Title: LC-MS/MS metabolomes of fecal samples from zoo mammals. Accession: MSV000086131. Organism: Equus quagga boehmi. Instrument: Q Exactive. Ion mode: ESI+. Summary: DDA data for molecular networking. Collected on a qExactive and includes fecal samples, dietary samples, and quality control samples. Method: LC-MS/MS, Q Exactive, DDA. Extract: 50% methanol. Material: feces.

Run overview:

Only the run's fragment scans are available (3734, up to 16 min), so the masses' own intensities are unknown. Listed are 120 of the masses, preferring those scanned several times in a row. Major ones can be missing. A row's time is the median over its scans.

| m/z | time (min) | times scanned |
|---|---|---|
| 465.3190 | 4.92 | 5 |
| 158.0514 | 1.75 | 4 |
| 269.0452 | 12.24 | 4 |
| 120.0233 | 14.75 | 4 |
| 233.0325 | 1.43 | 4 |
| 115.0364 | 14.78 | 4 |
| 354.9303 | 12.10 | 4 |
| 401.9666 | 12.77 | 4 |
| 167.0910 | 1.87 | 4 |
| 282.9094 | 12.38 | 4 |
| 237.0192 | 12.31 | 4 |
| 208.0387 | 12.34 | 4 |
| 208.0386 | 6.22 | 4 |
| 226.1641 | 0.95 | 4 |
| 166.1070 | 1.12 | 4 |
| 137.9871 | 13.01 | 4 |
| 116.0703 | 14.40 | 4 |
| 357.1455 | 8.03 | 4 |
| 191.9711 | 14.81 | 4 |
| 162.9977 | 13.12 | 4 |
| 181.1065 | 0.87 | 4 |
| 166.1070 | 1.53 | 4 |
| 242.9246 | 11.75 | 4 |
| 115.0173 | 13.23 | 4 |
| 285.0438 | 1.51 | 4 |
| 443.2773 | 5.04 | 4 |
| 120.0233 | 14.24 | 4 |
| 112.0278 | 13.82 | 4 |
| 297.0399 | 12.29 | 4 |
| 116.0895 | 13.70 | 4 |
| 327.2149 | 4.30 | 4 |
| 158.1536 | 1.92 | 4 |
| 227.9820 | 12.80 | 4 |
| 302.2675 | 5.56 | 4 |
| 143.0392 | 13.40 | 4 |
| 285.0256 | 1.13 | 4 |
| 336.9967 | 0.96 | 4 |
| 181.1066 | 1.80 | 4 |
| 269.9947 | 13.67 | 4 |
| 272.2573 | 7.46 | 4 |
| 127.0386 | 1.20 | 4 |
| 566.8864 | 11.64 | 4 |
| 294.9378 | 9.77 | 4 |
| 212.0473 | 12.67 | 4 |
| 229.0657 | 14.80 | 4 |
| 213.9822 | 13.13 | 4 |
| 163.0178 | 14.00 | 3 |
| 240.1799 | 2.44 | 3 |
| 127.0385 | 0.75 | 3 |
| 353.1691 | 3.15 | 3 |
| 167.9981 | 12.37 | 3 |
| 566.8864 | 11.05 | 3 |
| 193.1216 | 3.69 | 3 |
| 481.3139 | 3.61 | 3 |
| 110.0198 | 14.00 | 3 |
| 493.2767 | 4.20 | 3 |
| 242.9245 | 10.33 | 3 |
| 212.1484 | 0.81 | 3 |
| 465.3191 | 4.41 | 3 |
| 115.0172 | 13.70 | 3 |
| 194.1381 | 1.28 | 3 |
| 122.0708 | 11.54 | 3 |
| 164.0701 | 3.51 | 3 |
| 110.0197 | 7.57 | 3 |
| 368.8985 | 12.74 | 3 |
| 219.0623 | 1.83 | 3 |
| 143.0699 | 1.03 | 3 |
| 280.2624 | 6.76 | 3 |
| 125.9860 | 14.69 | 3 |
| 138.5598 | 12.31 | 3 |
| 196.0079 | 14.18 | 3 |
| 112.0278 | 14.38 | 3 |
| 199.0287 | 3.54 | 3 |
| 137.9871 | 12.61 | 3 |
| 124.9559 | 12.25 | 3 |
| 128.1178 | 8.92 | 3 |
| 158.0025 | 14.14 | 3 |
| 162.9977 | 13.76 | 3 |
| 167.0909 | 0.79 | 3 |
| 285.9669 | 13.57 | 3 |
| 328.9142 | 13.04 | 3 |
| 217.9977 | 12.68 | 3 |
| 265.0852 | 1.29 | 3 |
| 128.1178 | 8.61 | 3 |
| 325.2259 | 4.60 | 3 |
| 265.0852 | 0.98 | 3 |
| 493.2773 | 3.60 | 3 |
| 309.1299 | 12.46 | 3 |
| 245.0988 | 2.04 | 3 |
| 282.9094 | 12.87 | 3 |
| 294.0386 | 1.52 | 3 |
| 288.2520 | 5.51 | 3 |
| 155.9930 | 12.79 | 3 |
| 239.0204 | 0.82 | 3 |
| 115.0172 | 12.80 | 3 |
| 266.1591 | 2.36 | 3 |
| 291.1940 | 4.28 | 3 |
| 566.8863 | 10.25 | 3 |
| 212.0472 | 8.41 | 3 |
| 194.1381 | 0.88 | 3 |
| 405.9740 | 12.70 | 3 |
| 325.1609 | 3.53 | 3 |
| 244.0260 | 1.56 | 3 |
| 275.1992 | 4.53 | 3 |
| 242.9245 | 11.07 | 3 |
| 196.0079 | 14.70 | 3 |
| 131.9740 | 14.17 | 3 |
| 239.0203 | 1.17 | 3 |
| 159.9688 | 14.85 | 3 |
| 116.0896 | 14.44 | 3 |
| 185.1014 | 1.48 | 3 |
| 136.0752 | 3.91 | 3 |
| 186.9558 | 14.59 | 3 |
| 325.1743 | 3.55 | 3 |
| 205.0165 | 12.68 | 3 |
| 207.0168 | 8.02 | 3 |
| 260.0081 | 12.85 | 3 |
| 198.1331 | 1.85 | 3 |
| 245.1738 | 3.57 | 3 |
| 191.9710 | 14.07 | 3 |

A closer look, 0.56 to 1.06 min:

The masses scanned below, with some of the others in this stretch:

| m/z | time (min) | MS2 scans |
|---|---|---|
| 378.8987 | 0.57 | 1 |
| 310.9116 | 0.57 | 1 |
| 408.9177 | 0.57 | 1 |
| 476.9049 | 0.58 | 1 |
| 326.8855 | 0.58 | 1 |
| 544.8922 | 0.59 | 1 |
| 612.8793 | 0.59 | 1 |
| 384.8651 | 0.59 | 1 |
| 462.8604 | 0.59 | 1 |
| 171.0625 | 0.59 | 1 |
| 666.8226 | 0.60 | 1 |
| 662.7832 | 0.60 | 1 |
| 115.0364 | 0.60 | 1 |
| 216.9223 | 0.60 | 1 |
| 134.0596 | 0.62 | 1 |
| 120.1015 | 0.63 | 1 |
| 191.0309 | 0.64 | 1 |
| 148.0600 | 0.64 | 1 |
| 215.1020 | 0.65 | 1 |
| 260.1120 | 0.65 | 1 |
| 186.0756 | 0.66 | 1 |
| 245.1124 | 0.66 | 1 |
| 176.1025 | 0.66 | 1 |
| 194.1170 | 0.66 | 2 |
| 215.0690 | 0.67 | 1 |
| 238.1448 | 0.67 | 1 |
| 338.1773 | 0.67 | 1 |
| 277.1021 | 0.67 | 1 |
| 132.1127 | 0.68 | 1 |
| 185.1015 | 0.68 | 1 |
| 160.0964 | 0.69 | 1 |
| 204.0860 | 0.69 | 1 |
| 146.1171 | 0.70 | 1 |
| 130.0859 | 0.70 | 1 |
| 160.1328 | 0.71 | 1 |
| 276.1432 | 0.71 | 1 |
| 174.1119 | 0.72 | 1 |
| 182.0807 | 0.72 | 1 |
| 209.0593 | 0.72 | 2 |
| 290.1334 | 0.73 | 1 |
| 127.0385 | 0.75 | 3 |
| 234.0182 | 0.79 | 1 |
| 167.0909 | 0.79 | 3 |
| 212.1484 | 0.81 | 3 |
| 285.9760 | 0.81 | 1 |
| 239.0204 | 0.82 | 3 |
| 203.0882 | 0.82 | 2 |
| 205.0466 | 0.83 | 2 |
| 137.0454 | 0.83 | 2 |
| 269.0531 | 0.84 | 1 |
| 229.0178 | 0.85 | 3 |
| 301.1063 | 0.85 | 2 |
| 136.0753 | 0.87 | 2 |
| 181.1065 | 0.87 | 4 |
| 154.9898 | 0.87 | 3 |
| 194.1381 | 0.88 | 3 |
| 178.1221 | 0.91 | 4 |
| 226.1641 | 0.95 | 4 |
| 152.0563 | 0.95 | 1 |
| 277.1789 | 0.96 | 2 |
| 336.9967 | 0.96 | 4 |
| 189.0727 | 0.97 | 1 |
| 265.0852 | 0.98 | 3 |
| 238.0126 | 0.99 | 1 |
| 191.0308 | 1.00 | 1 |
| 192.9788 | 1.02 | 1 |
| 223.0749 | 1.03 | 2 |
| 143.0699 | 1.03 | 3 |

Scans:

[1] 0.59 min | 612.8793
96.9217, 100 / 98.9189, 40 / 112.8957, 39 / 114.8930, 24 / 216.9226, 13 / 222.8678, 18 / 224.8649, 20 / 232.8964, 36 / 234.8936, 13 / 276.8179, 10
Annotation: Likely inorganic or metal-containing ion. (p = 0.80)

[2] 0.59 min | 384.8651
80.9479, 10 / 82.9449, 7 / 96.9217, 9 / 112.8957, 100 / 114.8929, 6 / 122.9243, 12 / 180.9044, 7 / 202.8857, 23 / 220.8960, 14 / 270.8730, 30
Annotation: Likely inorganic or metal-containing ion. (p = 0.80)

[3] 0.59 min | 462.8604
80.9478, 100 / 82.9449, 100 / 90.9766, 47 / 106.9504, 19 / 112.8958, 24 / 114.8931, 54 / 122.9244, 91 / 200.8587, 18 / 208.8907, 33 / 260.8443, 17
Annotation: Likely inorganic or metal-containing ion. (p = 0.80)

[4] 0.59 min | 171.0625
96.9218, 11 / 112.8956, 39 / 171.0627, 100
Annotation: Ion formula probably C6H12NaO4+. This scan alone may not settle the call.

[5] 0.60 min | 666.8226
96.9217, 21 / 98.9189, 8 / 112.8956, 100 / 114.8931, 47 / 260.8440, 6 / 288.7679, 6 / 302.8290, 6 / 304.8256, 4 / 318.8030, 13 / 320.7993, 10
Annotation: Likely inorganic or metal-containing ion. (p = 0.80)

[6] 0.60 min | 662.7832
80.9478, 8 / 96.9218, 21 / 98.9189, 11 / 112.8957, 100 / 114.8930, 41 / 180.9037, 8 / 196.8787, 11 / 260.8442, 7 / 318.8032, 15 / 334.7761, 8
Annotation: Likely inorganic or metal-containing ion. (p = 0.65)

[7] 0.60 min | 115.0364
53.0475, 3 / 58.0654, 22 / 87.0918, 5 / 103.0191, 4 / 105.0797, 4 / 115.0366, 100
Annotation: No formula scored well. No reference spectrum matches.

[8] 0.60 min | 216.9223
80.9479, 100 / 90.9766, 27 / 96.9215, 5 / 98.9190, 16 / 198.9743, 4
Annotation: Probably not a sample metabolite as such: salt cluster ion, C2O2ClF3Na3+. (p = 0.97)

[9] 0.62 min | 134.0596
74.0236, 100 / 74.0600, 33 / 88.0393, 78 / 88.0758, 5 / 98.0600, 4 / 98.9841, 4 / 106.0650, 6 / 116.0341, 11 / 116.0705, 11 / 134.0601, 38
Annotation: The ion is C8H8NO+. Some main peaks are unassigned, so the spectrum may be mixed.

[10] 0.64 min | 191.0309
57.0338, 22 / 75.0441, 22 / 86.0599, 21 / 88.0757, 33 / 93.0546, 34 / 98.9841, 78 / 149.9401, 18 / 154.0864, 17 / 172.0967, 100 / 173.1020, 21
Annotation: The ion is C3H12O7P+. This ion alone may not settle the call.

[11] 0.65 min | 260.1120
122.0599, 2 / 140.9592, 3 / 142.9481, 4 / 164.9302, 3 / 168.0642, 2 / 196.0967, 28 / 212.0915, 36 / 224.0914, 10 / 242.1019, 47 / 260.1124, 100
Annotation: Ion C11H18NO6+, likely [M+H]+ of C11H17NO6; structure open. This scan alone may not settle the call. (p = 0.85).
Peaks: m/z 122.0599 C7H8NO+ loss of C4H10O5; m/z 196.0967 C10H14NO3+ loss of CH2O2 + H2O; m/z 212.0915 C10H14NO4+ loss of CH4O2; m/z 224.0914 C11H14NO4+ loss of 2 H2O; m/z 242.1019 C11H16NO5+ loss of H2O; m/z 260.1124 C11H18NO6+ precursor

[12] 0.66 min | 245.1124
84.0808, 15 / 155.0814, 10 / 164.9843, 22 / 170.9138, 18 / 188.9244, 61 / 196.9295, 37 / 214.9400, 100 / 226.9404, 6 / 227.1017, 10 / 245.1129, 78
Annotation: The ion is C10H17N2O5+. This scan alone may not settle the call. Some main peaks are unassigned, so the spectrum may be mixed.

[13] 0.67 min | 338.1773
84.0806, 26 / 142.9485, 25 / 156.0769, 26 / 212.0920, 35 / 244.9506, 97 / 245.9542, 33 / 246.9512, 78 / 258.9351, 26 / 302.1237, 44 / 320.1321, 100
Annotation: Small ions: 84.0806 C5H10N+. Often a marker: 84.0806 (lysine or pipecolate immonium); isomers are possible. No formula scored well. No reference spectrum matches.

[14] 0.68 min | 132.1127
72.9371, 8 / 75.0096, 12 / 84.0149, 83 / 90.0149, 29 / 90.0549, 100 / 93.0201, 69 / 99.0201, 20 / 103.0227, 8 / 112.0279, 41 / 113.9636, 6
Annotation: Ion formula probably C5H14N3O+. This scan alone may not settle the call. Some main peaks are unassigned, so the spectrum may be mixed.

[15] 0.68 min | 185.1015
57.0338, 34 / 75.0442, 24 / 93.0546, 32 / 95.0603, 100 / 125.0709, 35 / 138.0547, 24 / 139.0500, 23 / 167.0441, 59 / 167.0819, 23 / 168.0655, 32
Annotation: Small ions: 139.0500 C6H7N2O2+, 138.0547 C7H8NO2+, 125.0709 C6H9N2O+, 95.0603 C5H7N2+, 93.0546 C3H9O3+, 57.0338 C3H5O+. No formula scored well. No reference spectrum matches.

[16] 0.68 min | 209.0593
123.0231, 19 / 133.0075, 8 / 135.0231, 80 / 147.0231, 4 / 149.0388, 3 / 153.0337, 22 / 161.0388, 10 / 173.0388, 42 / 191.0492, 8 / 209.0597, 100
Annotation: Probably not a sample metabolite as such: calcium adduct ion, CaC8H13N2O2+. This scan alone may not settle the call. (p = 0.69)

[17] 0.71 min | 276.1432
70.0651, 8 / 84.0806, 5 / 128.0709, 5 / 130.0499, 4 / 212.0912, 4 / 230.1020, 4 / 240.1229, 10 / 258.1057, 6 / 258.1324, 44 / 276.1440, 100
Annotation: The ion is C12H22NO6+.

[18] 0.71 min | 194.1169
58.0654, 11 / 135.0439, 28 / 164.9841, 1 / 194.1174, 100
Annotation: [M]+ of C11H16NO2; a weak lead is (4-carboxyphenyl)methyl-trimethylazanium, C[N+](C)(C)Cc1ccc(C(=O)O)cc1 or something close to it. (p = 0.52).
Possible structures for C11H16NO2 [M]+ (probability): (4-carboxyphenyl)methyl-trimethylazanium, C[N+](C)(C)Cc1ccc(C(=O)O)cc1 (0.50); (3-carboxyphenyl)methyl-trimethylazanium, C[N+](C)(C)Cc1cccc(C(=O)O)c1 (0.06); other (0.44)
Peaks: m/z 58.0654 C3H8N+ loss of C8H8O2; m/z 135.0439 C8H7O2+ loss of C3H9N; m/z 194.1174 C11H16NO2+ precursor

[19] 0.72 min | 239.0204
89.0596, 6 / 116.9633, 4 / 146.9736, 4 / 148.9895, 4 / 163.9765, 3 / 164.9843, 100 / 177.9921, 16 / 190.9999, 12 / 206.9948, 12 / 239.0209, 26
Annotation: Probably not a sample metabolite as such: iron adduct ion, FeC6H15O6+. (p = 0.93)

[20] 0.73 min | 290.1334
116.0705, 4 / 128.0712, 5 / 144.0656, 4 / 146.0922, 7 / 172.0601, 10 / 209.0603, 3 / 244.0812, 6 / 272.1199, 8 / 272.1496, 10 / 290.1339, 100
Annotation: Ion C11H20N3O6+, likely [M+H]+ of C11H19N3O6; structure open. This scan alone may not settle the call. (p = 0.85).
Possible structures for C11H19N3O6 [M+H]+ (probability): Ser-Pro-Ser, NC(CO)C(=O)N1CCCC1C(=O)NC(CO)C(=O)O (0.33); Pro-Ser-Ser, O=C(O)C(CO)NC(=O)C(CO)NC(=O)C1CCCN1 (0.03); other (0.64)
Peaks: m/z 116.0705 C5H10NO2+ loss of C6H10N2O4; m/z 128.0712 C6H10NO2+ loss of C5H10N2O4; m/z 144.0656 C6H10NO3+ loss of C5H10N2O3; m/z 146.0922 C5H12N3O2+ loss of C6H8O4; m/z 172.0601 C7H10NO4+ loss of C4H10N2O2; m/z 244.0812 C10H14NO6+ loss of CH6N2; m/z 290.1339 C11H20N3O6+ precursor

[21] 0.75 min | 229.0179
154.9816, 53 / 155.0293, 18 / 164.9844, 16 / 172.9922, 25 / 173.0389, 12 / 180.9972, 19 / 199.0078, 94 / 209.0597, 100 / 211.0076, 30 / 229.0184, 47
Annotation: Mass differences fit H2O to 211.0076, CH2O to 199.0078. No formula scored well. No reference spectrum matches.

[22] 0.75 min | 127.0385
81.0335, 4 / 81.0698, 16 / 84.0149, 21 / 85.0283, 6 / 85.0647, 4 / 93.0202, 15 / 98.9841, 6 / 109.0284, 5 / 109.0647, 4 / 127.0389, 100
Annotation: The ion is C6H7O3+.

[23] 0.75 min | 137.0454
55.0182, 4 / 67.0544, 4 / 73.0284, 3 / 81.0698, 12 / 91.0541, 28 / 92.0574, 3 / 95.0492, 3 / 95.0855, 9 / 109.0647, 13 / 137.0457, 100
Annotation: The ion is C5H5N4O+.

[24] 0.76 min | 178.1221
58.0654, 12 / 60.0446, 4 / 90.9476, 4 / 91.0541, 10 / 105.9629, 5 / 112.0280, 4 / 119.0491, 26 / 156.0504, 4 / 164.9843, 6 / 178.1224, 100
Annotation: Ion C11H16NO+, likely [M+H]+ of C11H15NO; structure open. (p = 0.86).
Peaks: m/z 58.0654 C3H8N+ loss of C8H8O; m/z 60.0446 C2H6NO+ loss of C9H10; m/z 91.0541 C7H7+ loss of C4H9NO; m/z 119.0491 C8H7O+ loss of C3H9N; m/z 178.1224 C11H16NO+ precursor

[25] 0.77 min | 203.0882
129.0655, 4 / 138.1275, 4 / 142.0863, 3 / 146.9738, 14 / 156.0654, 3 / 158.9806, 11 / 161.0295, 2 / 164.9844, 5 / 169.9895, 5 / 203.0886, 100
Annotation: The ion is C7H16NaO5+. This ion alone may not settle the call.

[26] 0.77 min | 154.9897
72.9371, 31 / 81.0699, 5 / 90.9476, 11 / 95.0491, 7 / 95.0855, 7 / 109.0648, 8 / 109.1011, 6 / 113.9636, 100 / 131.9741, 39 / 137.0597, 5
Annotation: Likely inorganic or metal-containing ion. (p = 0.80)

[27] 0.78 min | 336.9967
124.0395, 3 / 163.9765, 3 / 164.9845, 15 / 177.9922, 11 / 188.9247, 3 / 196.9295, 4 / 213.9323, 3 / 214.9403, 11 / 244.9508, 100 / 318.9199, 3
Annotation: Likely inorganic or metal-containing ion. (p = 0.80)

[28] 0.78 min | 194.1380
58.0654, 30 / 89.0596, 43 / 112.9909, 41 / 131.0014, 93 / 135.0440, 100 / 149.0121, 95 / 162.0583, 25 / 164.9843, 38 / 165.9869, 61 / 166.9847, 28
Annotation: Ion formula probably C8H20NO4+.

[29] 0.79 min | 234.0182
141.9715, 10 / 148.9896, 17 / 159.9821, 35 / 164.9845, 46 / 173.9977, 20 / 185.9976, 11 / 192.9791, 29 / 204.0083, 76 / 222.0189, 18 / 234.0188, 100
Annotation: Probably not a sample metabolite as such: iron adduct ion, FeC7H14O5+. (p = 0.87)

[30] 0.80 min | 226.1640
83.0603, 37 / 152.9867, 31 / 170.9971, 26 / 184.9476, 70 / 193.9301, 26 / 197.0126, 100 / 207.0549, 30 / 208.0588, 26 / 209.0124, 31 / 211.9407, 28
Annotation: No formula scored well. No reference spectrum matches.

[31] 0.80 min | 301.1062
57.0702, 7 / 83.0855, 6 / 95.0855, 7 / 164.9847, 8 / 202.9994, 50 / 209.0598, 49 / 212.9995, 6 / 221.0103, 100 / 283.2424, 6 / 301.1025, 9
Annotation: Small ions: 95.0855 C7H11+, 83.0855 C6H11+, 57.0702 C4H9+. No formula scored well. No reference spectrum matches.

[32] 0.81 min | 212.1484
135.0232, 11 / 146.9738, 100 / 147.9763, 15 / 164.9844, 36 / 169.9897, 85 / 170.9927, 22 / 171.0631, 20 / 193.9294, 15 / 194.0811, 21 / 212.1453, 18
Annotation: Ion formula probably C8H22NO5+. This ion alone may not settle the call. Some main peaks are unassigned, so the spectrum may be mixed.

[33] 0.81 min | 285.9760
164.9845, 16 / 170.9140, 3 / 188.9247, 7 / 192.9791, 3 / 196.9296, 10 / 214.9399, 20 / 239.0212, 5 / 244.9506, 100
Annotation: Likely inorganic or metal-containing ion. (p = 0.80)

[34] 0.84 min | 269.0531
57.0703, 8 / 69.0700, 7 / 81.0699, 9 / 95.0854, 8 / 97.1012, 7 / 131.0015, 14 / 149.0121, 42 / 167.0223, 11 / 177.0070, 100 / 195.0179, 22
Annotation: Likely metal adduct ion. This scan alone may not settle the call. (p = 0.75)

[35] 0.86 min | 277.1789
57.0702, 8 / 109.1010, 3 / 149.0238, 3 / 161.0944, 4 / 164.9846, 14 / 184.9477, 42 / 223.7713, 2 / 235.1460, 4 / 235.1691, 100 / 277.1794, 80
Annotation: Ion formula probably C17H25O3+. (p = 0.68).
Possible structures for C17H24O3 [M+H]+ (probability): (2,6-ditert-butyl-4-formylphenyl) acetate, CC(=O)Oc1c(C(C)(C)C)cc(C=O)cc1C(C)(C)C (0.13); (2,4-ditert-butyl-6-formylphenyl) acetate, CC(=O)Oc1c(C=O)cc(C(C)(C)C)cc1C(C)(C)C (0.05); other (0.82)
Peaks: m/z 57.0702 C4H9+; m/z 235.1691 C15H23O2+ loss of C2H2O; m/z 277.1794 C17H25O3+ precursor

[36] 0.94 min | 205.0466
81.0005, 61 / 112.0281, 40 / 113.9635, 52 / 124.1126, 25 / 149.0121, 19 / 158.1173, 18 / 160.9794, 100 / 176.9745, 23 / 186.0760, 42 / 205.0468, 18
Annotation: Ion formula probably C6H14KO5+. This ion alone may not settle the call. Some main peaks are unassigned, so the spectrum may be mixed.

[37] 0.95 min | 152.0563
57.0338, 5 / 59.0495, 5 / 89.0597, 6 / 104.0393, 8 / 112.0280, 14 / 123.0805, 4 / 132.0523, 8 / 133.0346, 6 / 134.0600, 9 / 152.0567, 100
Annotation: Ion formula probably C5H6N5O+.

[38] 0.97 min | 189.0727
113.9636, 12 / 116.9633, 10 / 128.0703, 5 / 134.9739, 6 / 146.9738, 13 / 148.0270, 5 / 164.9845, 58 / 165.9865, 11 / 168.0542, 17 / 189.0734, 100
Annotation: The ion is C6H14NaO5+. This ion alone may not settle the call. Some main peaks are unassigned, so the spectrum may be mixed.

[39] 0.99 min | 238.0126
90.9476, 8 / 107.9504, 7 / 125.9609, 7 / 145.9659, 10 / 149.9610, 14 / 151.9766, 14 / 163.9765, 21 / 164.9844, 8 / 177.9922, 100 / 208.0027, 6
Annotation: Likely inorganic or metal-containing ion. (p = 0.80)

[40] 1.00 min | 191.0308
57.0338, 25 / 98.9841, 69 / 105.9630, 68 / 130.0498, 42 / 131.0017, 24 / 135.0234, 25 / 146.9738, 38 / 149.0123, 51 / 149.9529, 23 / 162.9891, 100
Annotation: Ion formula probably C8H8NaO4+. This ion alone may not settle the call. Some main peaks are unassigned, so the spectrum may be mixed.

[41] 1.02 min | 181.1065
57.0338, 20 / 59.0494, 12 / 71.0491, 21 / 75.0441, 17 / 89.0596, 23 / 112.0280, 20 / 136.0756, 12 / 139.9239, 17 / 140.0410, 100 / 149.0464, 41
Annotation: Ion formula probably C7H17O5+. This scan alone may not settle the call. Some main peaks are unassigned, so the spectrum may be mixed.

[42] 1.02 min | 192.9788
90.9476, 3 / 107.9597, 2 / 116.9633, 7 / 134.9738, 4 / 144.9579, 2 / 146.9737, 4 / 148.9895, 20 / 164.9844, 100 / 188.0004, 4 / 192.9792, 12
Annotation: Likely inorganic or metal-containing ion. (p = 0.80)

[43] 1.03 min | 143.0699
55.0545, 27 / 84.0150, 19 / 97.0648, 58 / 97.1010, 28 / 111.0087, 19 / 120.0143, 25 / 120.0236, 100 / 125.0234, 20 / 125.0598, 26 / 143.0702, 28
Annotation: The ion is C7H11O3+.

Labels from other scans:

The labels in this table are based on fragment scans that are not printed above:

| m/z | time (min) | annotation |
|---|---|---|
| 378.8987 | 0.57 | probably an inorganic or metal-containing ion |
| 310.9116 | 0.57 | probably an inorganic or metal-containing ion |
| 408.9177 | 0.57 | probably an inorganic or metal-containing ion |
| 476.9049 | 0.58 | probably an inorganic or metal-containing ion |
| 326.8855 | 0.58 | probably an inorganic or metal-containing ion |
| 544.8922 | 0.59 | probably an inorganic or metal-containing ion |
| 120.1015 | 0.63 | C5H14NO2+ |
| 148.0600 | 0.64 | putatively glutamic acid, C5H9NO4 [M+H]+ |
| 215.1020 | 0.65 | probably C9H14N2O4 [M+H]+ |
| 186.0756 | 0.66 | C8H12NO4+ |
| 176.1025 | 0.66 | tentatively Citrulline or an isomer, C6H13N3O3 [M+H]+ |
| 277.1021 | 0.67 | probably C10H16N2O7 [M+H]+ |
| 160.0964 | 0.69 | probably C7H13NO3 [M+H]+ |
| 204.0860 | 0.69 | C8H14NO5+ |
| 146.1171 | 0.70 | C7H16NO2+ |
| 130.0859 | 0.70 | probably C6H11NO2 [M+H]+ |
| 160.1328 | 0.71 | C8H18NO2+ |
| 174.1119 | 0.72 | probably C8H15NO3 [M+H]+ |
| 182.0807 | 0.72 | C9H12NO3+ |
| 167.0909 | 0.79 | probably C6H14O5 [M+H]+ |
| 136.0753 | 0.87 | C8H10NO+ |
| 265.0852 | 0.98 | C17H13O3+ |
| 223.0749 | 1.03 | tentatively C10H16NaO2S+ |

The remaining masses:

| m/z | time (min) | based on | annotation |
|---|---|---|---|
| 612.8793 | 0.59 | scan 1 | probably an inorganic or metal-containing ion |
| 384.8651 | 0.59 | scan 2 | probably an inorganic or metal-containing ion |
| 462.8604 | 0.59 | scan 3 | probably an inorganic or metal-containing ion |
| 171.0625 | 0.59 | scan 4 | tentatively C6H12NaO4+ |
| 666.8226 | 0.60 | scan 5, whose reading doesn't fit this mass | no label |
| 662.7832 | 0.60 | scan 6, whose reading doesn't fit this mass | no label |
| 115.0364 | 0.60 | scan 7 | no label |
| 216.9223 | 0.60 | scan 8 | probably a salt cluster ion |
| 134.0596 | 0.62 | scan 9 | probably C8H8NO+ (the spectrum may be mixed) |
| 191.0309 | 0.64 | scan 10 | probably C3H12O7P+ |
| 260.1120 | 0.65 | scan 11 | probably C11H17NO6 [M+H]+ |
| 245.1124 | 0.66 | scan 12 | probably C10H17N2O5+ (the spectrum may be mixed) |
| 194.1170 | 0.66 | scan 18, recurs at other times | tentatively (4-carboxyphenyl)methyl-trimethylazanium or an isomer, C11H16NO2 [M]+, usually a lab contaminant (perhaps background, or a peak's tail) |
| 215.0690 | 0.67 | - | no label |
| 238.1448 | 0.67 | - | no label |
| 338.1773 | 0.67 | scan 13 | no label |
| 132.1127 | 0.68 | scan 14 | tentatively C5H14N3O+ (the spectrum may be mixed) |
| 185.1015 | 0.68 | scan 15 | no label |
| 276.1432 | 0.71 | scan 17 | probably C12H22NO6+ |
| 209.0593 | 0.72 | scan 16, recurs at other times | probably a calcium adduct ion (perhaps background, or a peak's tail) |
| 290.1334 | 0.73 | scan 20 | probably C11H19N3O6 [M+H]+ |
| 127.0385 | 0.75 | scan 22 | probably C6H7O3+ |
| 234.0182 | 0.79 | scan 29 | probably an iron adduct ion |
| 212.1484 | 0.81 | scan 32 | tentatively C8H22NO5+ (the spectrum may be mixed) |
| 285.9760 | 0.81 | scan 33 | probably an inorganic or metal-containing ion |
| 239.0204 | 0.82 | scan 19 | probably an iron adduct ion |
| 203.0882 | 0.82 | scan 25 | probably C7H16NaO5+ |
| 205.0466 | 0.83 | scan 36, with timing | probably [M+K]+ of the molecule that gives 167.0909 (C6H14O5) |
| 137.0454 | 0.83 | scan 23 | probably C5H5N4O+ |
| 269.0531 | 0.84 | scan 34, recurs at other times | probably a metal adduct ion (perhaps background, or a peak's tail) |
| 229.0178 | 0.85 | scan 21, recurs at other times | no label (perhaps background, or a peak's tail) |
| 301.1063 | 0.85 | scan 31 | no label |
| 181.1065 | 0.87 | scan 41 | tentatively C7H17O5+ (the spectrum may be mixed) |
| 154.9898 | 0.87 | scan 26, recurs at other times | probably an inorganic or metal-containing ion (perhaps background, or a peak's tail) |
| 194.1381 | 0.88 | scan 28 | tentatively C8H20NO4+ |
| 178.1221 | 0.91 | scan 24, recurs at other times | probably C11H15NO [M+H]+ (perhaps background, or a peak's tail) |
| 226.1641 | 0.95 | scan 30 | no label |
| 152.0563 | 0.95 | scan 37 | tentatively C5H6N5O+ |
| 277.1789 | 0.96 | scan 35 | tentatively C17H25O3+ |
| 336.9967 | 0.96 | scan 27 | probably an inorganic or metal-containing ion |
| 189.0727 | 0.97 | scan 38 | probably C6H14NaO5+ (the spectrum may be mixed) |
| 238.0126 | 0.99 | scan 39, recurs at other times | probably an inorganic or metal-containing ion (perhaps background, or a peak's tail) |
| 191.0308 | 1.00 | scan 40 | tentatively C8H8NaO4+ (the spectrum may be mixed) |
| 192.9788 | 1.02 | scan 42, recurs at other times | probably an inorganic or metal-containing ion (perhaps background, or a peak's tail) |
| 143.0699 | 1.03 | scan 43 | probably C7H11O3+ |

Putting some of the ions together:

- At 0.79 min, 2 masses probably come from one molecule, C6H14O5: 167.0909 [M+H]+ and 205.0466 [M+K]+.